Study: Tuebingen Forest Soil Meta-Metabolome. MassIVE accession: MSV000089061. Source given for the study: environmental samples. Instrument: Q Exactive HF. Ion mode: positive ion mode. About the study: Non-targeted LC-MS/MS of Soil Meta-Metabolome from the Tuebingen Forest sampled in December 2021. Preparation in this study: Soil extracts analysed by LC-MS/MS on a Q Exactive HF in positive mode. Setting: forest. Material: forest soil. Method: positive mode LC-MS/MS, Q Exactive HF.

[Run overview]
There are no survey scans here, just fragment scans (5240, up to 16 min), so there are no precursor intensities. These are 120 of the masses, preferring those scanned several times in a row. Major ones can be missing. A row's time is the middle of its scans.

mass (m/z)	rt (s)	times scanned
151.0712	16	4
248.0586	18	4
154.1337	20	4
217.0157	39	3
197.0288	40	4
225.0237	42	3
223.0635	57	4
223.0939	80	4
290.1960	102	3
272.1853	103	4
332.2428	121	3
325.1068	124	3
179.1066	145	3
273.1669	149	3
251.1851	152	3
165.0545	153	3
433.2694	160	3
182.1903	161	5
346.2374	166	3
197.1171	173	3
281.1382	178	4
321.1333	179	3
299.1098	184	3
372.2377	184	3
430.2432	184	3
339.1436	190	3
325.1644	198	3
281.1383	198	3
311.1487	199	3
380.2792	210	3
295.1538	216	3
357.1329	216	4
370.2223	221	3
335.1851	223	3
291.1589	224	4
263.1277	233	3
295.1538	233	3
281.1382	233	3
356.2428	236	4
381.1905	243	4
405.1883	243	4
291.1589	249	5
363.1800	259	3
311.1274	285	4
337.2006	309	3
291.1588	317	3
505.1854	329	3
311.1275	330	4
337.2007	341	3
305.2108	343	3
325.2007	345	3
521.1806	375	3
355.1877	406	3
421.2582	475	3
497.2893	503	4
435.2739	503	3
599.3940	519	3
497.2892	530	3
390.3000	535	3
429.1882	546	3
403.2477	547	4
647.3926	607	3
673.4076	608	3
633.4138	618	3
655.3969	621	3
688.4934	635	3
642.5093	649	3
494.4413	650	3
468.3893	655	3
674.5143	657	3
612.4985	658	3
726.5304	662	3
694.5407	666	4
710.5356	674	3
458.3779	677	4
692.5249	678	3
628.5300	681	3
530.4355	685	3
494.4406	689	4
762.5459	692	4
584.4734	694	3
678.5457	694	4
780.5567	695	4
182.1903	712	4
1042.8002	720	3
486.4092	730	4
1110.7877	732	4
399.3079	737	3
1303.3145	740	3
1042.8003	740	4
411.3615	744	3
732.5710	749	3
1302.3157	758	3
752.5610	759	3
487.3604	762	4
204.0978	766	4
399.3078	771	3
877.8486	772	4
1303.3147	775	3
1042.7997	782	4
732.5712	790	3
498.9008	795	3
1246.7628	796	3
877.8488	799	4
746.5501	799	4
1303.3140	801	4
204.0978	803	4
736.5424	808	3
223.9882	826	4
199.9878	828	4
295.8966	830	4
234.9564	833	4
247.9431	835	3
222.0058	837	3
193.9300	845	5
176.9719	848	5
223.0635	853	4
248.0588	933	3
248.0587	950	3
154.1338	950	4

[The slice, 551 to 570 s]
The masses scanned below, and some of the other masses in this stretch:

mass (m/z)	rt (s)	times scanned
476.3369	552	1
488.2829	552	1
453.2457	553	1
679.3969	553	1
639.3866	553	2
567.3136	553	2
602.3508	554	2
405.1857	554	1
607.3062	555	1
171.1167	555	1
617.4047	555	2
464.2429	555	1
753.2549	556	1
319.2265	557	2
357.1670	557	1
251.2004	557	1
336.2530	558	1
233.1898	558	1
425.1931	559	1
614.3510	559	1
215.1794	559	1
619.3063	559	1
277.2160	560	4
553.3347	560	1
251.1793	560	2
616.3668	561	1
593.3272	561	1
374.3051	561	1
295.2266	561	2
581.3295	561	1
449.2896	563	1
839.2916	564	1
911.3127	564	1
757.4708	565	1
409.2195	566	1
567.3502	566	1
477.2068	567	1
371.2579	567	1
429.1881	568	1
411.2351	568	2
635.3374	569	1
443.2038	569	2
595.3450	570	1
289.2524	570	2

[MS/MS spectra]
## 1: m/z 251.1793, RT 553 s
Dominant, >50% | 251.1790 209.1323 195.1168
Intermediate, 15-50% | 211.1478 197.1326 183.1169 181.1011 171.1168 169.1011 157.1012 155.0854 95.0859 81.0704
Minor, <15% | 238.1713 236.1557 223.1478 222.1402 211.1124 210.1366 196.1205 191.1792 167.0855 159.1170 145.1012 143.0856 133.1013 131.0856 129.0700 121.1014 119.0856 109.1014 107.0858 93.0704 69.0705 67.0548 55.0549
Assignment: The ion is C19H23+. Confidence 0.99.
Annotated peaks: 55.0549 C4H7+; 67.0548 C5H7+; 69.0705 C5H9+; 81.0704 C6H9+; 93.0704 C7H9+; 95.0859 C7H11+; 107.0858 C8H11+; 109.1014 C8H13+; 119.0856 C9H11+; 129.0700 C10H9+; 143.0856 C11H11+; 155.0854 C12H11+; 167.0855 C13H11+; 169.1011 C13H13+; 181.1011 C14H13+; 183.1169 C14H15+; 195.1168 C15H15+; 197.1326 C15H17+; 209.1323 C16H17+; 211.1478 C16H19+; 223.1478 C17H19+; 236.1557 C18H20+•; 238.1713 C18H22+•; 251.1790 precursor

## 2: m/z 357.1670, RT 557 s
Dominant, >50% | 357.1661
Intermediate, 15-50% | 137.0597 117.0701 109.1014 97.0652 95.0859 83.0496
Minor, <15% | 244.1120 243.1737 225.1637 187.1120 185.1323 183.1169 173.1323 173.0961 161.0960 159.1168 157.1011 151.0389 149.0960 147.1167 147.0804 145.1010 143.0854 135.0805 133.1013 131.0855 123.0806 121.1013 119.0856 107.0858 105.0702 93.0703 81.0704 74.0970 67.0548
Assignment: Ion formula probably C19H26NaO5+. Confidence 0.65.
Annotated peaks: 67.0548 C5H7+; 81.0704 C6H9+; 83.0496 C5H7O+; 93.0703 C7H9+; 95.0859 C7H11+; 97.0652 C6H9O+; 105.0702 C8H9+; 107.0858 C8H11+; 109.1014 C8H13+; 117.0701 C9H9+; 119.0856 C9H11+; 123.0806 C8H11O+; 135.0805 C9H11O+; 137.0597 C8H9O2+; 143.0854 C11H11+; 151.0389 C8H7O3+; 161.0960 C11H13O+; 173.0961 C12H13O+; 183.1169 C14H15+; 185.1323 C14H17+; 187.1120 C13H15O+; 225.1637 C17H21+; 243.1737 C17H23O+; 357.1661 precursor

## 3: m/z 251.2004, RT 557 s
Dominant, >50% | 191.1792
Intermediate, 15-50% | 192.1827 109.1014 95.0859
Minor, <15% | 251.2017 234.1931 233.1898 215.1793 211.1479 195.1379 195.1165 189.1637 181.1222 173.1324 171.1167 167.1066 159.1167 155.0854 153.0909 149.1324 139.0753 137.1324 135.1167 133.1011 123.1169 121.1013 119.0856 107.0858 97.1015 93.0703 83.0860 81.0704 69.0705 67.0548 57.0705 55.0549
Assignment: Ion C16H27O2+, likely [M+H]+ of C16H26O2; structure open. Confidence 0.97.
Possible structures for C16H26O2 [M+H]+ (probability): Sclareolide, CC1(C)CCCC2(C)C1CCC1(C)OC(=O)CC12 (38%); CC1CCC2C(C)(C)CCCC23CC(=O)OC13C (4%); CC1CC2C(C)(C)CCCC2(C)C2CC(=O)OC12 (4%); CC1CCCC2(C)C1CCC(C)C21CCC(=O)O1 (3%); none of these (51%)
Annotated peaks: 69.0705 C5H9+; 81.0704 C6H9+; 83.0860 C6H11+; 93.0703 C7H9+; 95.0859 C7H11+; 97.1015 C7H13+; 107.0858 C8H11+; 109.1014 C8H13+; 119.0856 C9H11+; 123.1169 C9H15+; 137.1324 C10H17+; 189.1637 C14H21+; 191.1792 C14H23+; 215.1793 C16H23+; 233.1898 C16H25O+; 251.2017 precursor

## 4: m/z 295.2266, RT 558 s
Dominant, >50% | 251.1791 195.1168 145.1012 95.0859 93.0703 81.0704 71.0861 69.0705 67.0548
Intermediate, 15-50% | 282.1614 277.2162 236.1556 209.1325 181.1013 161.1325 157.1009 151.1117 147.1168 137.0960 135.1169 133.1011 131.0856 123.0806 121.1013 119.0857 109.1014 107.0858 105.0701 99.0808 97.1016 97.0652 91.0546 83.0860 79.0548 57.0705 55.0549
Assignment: The ion is C18H31O3+. Confidence 1.00.
Annotated peaks: 55.0549 C4H7+; 57.0705 C4H9+; 67.0548 C5H7+; 69.0705 C5H9+; 71.0861 C5H11+; 79.0548 C6H7+; 81.0704 C6H9+; 83.0860 C6H11+; 91.0546 C7H7+; 93.0703 C7H9+; 95.0859 C7H11+; 97.0652 C6H9O+; 97.1016 C7H13+; 99.0808 C6H11O+; 105.0701 C8H9+; 107.0858 C8H11+; 109.1014 C8H13+; 119.0857 C9H11+; 123.0806 C8H11O+; 137.0960 C9H13O+; 151.1117 C10H15O+; 161.1325 C12H17+; 277.2162 C18H29O2+

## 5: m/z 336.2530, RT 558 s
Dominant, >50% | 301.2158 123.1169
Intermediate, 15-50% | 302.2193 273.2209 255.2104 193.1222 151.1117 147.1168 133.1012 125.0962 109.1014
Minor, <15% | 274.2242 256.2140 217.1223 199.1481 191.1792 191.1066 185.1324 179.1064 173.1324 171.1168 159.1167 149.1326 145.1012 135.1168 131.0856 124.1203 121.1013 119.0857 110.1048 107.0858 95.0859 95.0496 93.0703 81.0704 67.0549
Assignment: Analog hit: 6-acetyloxy-7-ethenyl-1,4a,7-trimethyl-3,4,4b,5,6,8,10,10a-octahydro-2H-phenanthrene-1-carboxylic acid | C=CC1(C)CC2=CCC3C(C)(C(=O)O)CCCC3(C)C2CC1OC(C)=O | [M+NH4]+ | delta -42.0106 | -C2H2O. Ion C20H34NO3+, neutral C20H30O3. The scaffold is a hypothesis.
Annotated peaks: 81.0704 C6H9+; 93.0703 C7H9+; 95.0859 C7H11+; 107.0858 C8H11+; 109.1014 C8H13+; 119.0857 C9H11+; 123.1169 C9H15+; 125.0962 C8H13O+; 149.1326 C11H17+; 151.1117 C10H15O+; 179.1064 C11H15O2+; 191.1066 C12H15O2+; 193.1222 C12H17O2+; 255.2104 C19H27+; 301.2158 C20H29O2+

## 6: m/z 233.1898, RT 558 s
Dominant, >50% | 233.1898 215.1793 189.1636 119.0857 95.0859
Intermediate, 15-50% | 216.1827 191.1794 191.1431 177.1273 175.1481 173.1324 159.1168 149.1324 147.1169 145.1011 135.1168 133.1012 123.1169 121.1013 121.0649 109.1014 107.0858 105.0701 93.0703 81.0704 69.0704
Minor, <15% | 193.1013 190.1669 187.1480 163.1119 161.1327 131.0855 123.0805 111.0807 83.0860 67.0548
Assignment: Comes out with scan 3, and together they fit one molecule, C16H26O2, as [M+H]+ there and [M+H-H2O]+ here. That would make the ion C16H25O+.
Annotated peaks: 67.0548 C5H7+; 69.0704 C5H9+; 81.0704 C6H9+; 83.0860 C6H11+; 93.0703 C7H9+; 95.0859 C7H11+; 105.0701 C8H9+; 107.0858 C8H11+; 109.1014 C8H13+; 111.0807 C7H11O+; 119.0857 C9H11+; 121.0649 C8H9O+; 123.0805 C8H11O+; 123.1169 C9H15+; 149.1324 C11H17+; 161.1327 C12H17+; 163.1119 C11H15O+; 175.1481 C13H19+; 177.1273 C12H17O+; 187.1480 C14H19+; 189.1636 C14H21+; 191.1431 C13H19O+; 191.1794 C14H23+; 215.1793 C16H23+; 233.1898 precursor

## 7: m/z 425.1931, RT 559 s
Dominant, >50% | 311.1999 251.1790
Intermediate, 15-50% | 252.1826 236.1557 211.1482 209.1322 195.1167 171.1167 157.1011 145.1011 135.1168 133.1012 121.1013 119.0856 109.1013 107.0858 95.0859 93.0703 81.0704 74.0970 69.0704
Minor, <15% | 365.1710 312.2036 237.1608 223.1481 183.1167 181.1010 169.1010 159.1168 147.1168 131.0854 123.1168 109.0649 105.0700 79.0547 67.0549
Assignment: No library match. Formula: undetermined. Small ions: 169.1010 C13H13+, 123.1168 C9H15+, 119.0856 C9H11+, 109.1013 C8H13+, 109.0649 C7H9O+, 107.0858 C8H11+, 105.0700 C8H9+, 95.0859 C7H11+, 93.0703 C7H9+, 81.0704 C6H9+, 79.0547 C6H7+, 74.0970 C4H12N+.

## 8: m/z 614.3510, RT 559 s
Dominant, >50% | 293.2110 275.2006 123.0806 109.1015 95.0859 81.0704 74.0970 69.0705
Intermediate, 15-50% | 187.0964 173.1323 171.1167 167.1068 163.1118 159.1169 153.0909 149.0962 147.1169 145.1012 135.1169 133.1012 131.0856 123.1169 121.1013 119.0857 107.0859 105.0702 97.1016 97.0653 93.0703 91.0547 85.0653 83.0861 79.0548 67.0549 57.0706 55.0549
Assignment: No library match. Formula: undetermined. Small ions: 167.1068 C10H15O2+, 163.1118 C11H15O+, 123.1169 C9H15+, 123.0806 C8H11O+, 119.0857 C9H11+, 109.1015 C8H13+, 107.0859 C8H11+, 105.0702 C8H9+, 97.1016 C7H13+, 97.0653 C6H9O+, 95.0859 C7H11+, 93.0703 C7H9+, 91.0547 C7H7+, 85.0653 C5H9O+, 83.0861 C6H11+, 81.0704 C6H9+. Possible markers: 91.0547 (benzyl or tropylium).

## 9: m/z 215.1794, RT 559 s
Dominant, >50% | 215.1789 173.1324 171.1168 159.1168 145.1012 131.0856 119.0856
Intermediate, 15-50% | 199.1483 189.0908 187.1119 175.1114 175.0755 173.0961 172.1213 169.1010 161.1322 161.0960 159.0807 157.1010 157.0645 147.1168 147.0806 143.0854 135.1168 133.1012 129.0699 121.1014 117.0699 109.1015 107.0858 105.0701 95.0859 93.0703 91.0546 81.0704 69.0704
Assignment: Ion formula probably C16H23+. Confidence 0.84.
Annotated peaks: 69.0704 C5H9+; 81.0704 C6H9+; 91.0546 C7H7+; 93.0703 C7H9+; 95.0859 C7H11+; 105.0701 C8H9+; 107.0858 C8H11+; 109.1015 C8H13+; 117.0699 C9H9+; 119.0856 C9H11+; 129.0699 C10H9+; 143.0854 C11H11+; 161.1322 C12H17+; 199.1483 C15H19+; 215.1789 precursor

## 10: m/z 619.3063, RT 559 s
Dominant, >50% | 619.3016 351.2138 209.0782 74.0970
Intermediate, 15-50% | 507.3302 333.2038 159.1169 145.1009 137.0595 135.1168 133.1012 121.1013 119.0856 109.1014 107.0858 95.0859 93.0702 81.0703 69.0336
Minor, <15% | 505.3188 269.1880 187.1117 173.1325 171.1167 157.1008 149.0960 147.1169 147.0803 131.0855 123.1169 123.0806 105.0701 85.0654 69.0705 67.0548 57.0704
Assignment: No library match. Formula: undetermined. Small ions: 123.1169 C9H15+, 123.0806 C8H11O+, 119.0856 C9H11+, 109.1014 C8H13+, 107.0858 C8H11+, 105.0701 C8H9+, 95.0859 C7H11+, 93.0702 C7H9+, 85.0654 C5H9O+, 81.0703 C6H9+, 74.0970 C4H12N+, 69.0336 C4H5O+.

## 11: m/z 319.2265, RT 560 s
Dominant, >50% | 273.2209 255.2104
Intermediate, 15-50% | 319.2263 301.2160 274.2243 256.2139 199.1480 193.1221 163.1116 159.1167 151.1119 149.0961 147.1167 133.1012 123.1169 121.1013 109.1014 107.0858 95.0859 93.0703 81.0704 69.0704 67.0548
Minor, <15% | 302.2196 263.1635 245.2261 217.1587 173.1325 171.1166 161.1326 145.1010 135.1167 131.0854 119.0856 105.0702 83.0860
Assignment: The ion is C20H31O3+. Confidence 1.00. Likely class: Prenol lipids.
Annotated peaks: 67.0548 C5H7+; 69.0704 C5H9+; 81.0704 C6H9+; 83.0860 C6H11+; 93.0703 C7H9+; 95.0859 C7H11+; 105.0702 C8H9+; 107.0858 C8H11+; 109.1014 C8H13+; 119.0856 C9H11+; 123.1169 C9H15+; 151.1119 C10H15O+; 161.1326 C12H17+; 163.1116 C11H15O+; 193.1221 C12H17O2+; 199.1480 C15H19+; 217.1587 C15H21O+; 245.2261 C18H29+; 255.2104 C19H27+; 263.1635 C16H23O3+; 273.2209 C19H29O+; 301.2160 C20H29O2+; 319.2263 precursor

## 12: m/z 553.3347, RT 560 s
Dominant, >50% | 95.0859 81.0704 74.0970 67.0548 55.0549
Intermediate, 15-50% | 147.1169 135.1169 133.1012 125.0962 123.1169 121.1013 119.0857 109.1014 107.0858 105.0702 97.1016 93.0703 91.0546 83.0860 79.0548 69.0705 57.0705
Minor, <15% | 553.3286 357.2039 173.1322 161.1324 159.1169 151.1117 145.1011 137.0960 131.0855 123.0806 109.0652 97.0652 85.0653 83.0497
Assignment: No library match. Formula: undetermined. Small ions: 161.1324 C12H17+, 151.1117 C10H15O+, 137.0960 C9H13O+, 125.0962 C8H13O+, 123.1169 C9H15+, 123.0806 C8H11O+, 119.0857 C9H11+, 109.1014 C8H13+, 109.0652 C7H9O+, 107.0858 C8H11+, 105.0702 C8H9+, 97.1016 C7H13+, 97.0652 C6H9O+, 95.0859 C7H11+, 93.0703 C7H9+, 91.0546 C7H7+, 85.0653 C5H9O+, 83.0860 C6H11+, 83.0497 C5H7O+, 81.0704 C6H9+. Possible markers: 91.0546 (benzyl or tropylium).

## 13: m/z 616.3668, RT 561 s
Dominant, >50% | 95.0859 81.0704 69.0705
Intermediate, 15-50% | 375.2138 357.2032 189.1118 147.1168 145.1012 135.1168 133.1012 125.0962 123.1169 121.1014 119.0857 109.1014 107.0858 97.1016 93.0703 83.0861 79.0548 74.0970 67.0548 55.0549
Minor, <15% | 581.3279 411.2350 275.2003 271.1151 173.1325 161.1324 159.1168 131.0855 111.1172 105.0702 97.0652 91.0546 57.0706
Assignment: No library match. Formula: undetermined. Small ions: 161.1324 C12H17+, 125.0962 C8H13O+, 123.1169 C9H15+, 119.0857 C9H11+, 111.1172 C8H15+, 109.1014 C8H13+, 107.0858 C8H11+, 105.0702 C8H9+, 97.1016 C7H13+, 97.0652 C6H9O+, 95.0859 C7H11+, 93.0703 C7H9+, 91.0546 C7H7+, 83.0861 C6H11+, 81.0704 C6H9+, 79.0548 C6H7+.

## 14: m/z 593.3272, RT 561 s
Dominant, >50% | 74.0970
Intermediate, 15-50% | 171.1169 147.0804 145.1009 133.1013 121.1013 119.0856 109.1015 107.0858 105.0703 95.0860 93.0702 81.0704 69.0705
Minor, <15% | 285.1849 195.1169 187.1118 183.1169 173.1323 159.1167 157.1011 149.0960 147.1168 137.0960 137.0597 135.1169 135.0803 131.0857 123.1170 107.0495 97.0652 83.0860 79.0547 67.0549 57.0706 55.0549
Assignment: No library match. Formula: undetermined. Small ions: 137.0960 C9H13O+, 135.0803 C9H11O+, 123.1170 C9H15+, 119.0856 C9H11+, 109.1015 C8H13+, 107.0858 C8H11+, 107.0495 C7H7O+, 105.0703 C8H9+, 97.0652 C6H9O+, 95.0860 C7H11+, 93.0702 C7H9+, 83.0860 C6H11+, 79.0547 C6H7+.

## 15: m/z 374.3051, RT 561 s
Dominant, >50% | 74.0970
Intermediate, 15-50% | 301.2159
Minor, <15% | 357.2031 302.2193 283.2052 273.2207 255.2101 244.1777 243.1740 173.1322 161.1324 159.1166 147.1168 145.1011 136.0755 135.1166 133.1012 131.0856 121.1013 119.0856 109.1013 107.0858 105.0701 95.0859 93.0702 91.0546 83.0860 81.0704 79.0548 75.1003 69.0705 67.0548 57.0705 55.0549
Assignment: The ion is C24H40NO2+. Confidence 0.98.
Annotated peaks: 57.0705 C4H9+; 67.0548 C5H7+; 69.0705 C5H9+; 74.0970 C4H12N+; 81.0704 C6H9+; 93.0702 C7H9+; 95.0859 C7H11+; 107.0858 C8H11+; 109.1013 C8H13+; 119.0856 C9H11+; 243.1740 C17H23O+; 255.2101 C19H27+; 301.2159 C20H29O2+

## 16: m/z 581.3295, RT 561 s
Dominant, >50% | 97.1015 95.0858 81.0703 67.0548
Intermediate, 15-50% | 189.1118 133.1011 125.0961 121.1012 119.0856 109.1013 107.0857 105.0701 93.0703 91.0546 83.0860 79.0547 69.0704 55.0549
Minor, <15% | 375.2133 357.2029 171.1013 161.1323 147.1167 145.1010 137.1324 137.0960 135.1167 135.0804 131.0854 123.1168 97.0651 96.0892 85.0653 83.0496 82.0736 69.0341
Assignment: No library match. Formula: undetermined. Small ions: 171.1013 C9H15O3+, 161.1323 C12H17+, 137.1324 C10H17+, 137.0960 C9H13O+, 135.0804 C9H11O+, 125.0961 C8H13O+, 123.1168 C9H15+, 119.0856 C9H11+, 109.1013 C8H13+, 107.0857 C8H11+, 105.0701 C8H9+, 97.1015 C7H13+, 97.0651 C6H9O+, 95.0858 C7H11+, 93.0703 C7H9+, 91.0546 C7H7+, 85.0653 C5H9O+, 83.0860 C6H11+, 83.0496 C5H7O+, 81.0703 C6H9+, 79.0547 C6H7+. Possible markers: 91.0546 (benzyl or tropylium).

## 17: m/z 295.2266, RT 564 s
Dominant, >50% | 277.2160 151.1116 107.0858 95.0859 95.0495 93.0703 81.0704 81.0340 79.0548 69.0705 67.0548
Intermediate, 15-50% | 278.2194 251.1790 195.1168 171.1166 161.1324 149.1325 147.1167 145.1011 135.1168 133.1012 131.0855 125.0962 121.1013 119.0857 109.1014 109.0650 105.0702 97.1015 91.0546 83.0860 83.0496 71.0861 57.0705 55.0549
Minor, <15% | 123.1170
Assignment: Tentatively the lipid FA 18:3;O (C18H30O3, [M+H]+). Confidence 0.55.
Annotated peaks: 55.0549 C4H7+; 57.0705 C4H9+; 67.0548 C5H7+; 69.0705 C5H9+; 71.0861 C5H11+; 79.0548 C6H7+; 81.0340 C5H5O+; 81.0704 C6H9+; 83.0496 C5H7O+; 83.0860 C6H11+; 91.0546 C7H7+; 93.0703 C7H9+; 95.0495 C6H7O+; 95.0859 C7H11+; 97.1015 C7H13+; 105.0702 C8H9+; 107.0858 C8H11+; 109.0650 C7H9O+; 109.1014 C8H13+; 119.0857 C9H11+; 123.1170 C9H15+; 125.0962 C8H13O+; 149.1325 C11H17+; 151.1116 C10H15O+; 161.1324 C12H17+; 277.2160 C18H29O2+

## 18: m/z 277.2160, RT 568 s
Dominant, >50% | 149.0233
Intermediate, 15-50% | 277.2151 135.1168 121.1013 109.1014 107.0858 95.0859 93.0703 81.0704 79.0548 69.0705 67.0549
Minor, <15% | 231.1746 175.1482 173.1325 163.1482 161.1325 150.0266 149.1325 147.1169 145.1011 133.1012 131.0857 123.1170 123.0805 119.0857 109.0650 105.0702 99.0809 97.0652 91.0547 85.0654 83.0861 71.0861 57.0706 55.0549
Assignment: The ion is C18H29O2+. Confidence 1.00. Likely class: Fatty Acyls.
Annotated peaks: 55.0549 C4H7+; 57.0706 C4H9+; 67.0549 C5H7+; 69.0705 C5H9+; 71.0861 C5H11+; 79.0548 C6H7+; 81.0704 C6H9+; 83.0861 C6H11+; 85.0654 C5H9O+; 91.0547 C7H7+; 93.0703 C7H9+; 95.0859 C7H11+; 97.0652 C6H9O+; 99.0809 C6H11O+; 105.0702 C8H9+; 107.0858 C8H11+; 109.0650 C7H9O+; 109.1014 C8H13+; 119.0857 C9H11+; 123.0805 C8H11O+; 123.1170 C9H15+; 149.1325 C11H17+; 161.1325 C12H17+; 163.1482 C12H19+; 175.1482 C13H19+; 231.1746 C16H23O+; 277.2151 precursor

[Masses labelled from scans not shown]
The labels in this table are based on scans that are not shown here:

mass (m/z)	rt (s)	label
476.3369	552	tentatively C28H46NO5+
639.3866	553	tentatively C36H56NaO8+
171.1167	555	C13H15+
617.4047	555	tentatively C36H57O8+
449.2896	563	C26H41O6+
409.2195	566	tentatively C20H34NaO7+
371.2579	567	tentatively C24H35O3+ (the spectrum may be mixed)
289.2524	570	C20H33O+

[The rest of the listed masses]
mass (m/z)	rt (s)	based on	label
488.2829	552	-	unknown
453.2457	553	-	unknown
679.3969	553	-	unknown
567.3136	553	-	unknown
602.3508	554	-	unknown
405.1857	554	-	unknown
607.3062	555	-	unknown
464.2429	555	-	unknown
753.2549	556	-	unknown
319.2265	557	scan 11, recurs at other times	C20H31O3+ (perhaps background, or a peak's tail)
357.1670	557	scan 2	tentatively C19H26NaO5+
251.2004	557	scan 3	probably C16H26O2 [M+H]+
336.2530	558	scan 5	probably C20H30O3 [M+NH4]+
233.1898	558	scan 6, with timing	probably [M+H-H2O]+ of the molecule that gives 251.2004 (C16H26O2)
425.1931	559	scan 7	unknown
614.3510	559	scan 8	unknown
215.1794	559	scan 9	tentatively C16H23+
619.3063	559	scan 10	unknown
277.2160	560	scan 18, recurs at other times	C18H29O2+ (perhaps background, or a peak's tail)
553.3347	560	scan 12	unknown
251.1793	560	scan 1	C19H23+
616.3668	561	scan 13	unknown
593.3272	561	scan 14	unknown
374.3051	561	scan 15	C24H40NO2+
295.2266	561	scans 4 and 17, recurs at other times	tentatively FA 18:3;O, C18H30O3 [M+H]+ (perhaps background, or a peak's tail)
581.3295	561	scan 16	unknown
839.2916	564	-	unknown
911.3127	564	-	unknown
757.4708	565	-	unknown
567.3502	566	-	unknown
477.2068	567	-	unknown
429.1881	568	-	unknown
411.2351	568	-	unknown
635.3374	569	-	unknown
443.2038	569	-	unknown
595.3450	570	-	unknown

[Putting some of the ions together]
- At 557 s, 2 masses probably come from one molecule, C16H26O2: 251.2004 [M+H]+ and 233.1898 [M+H-H2O]+.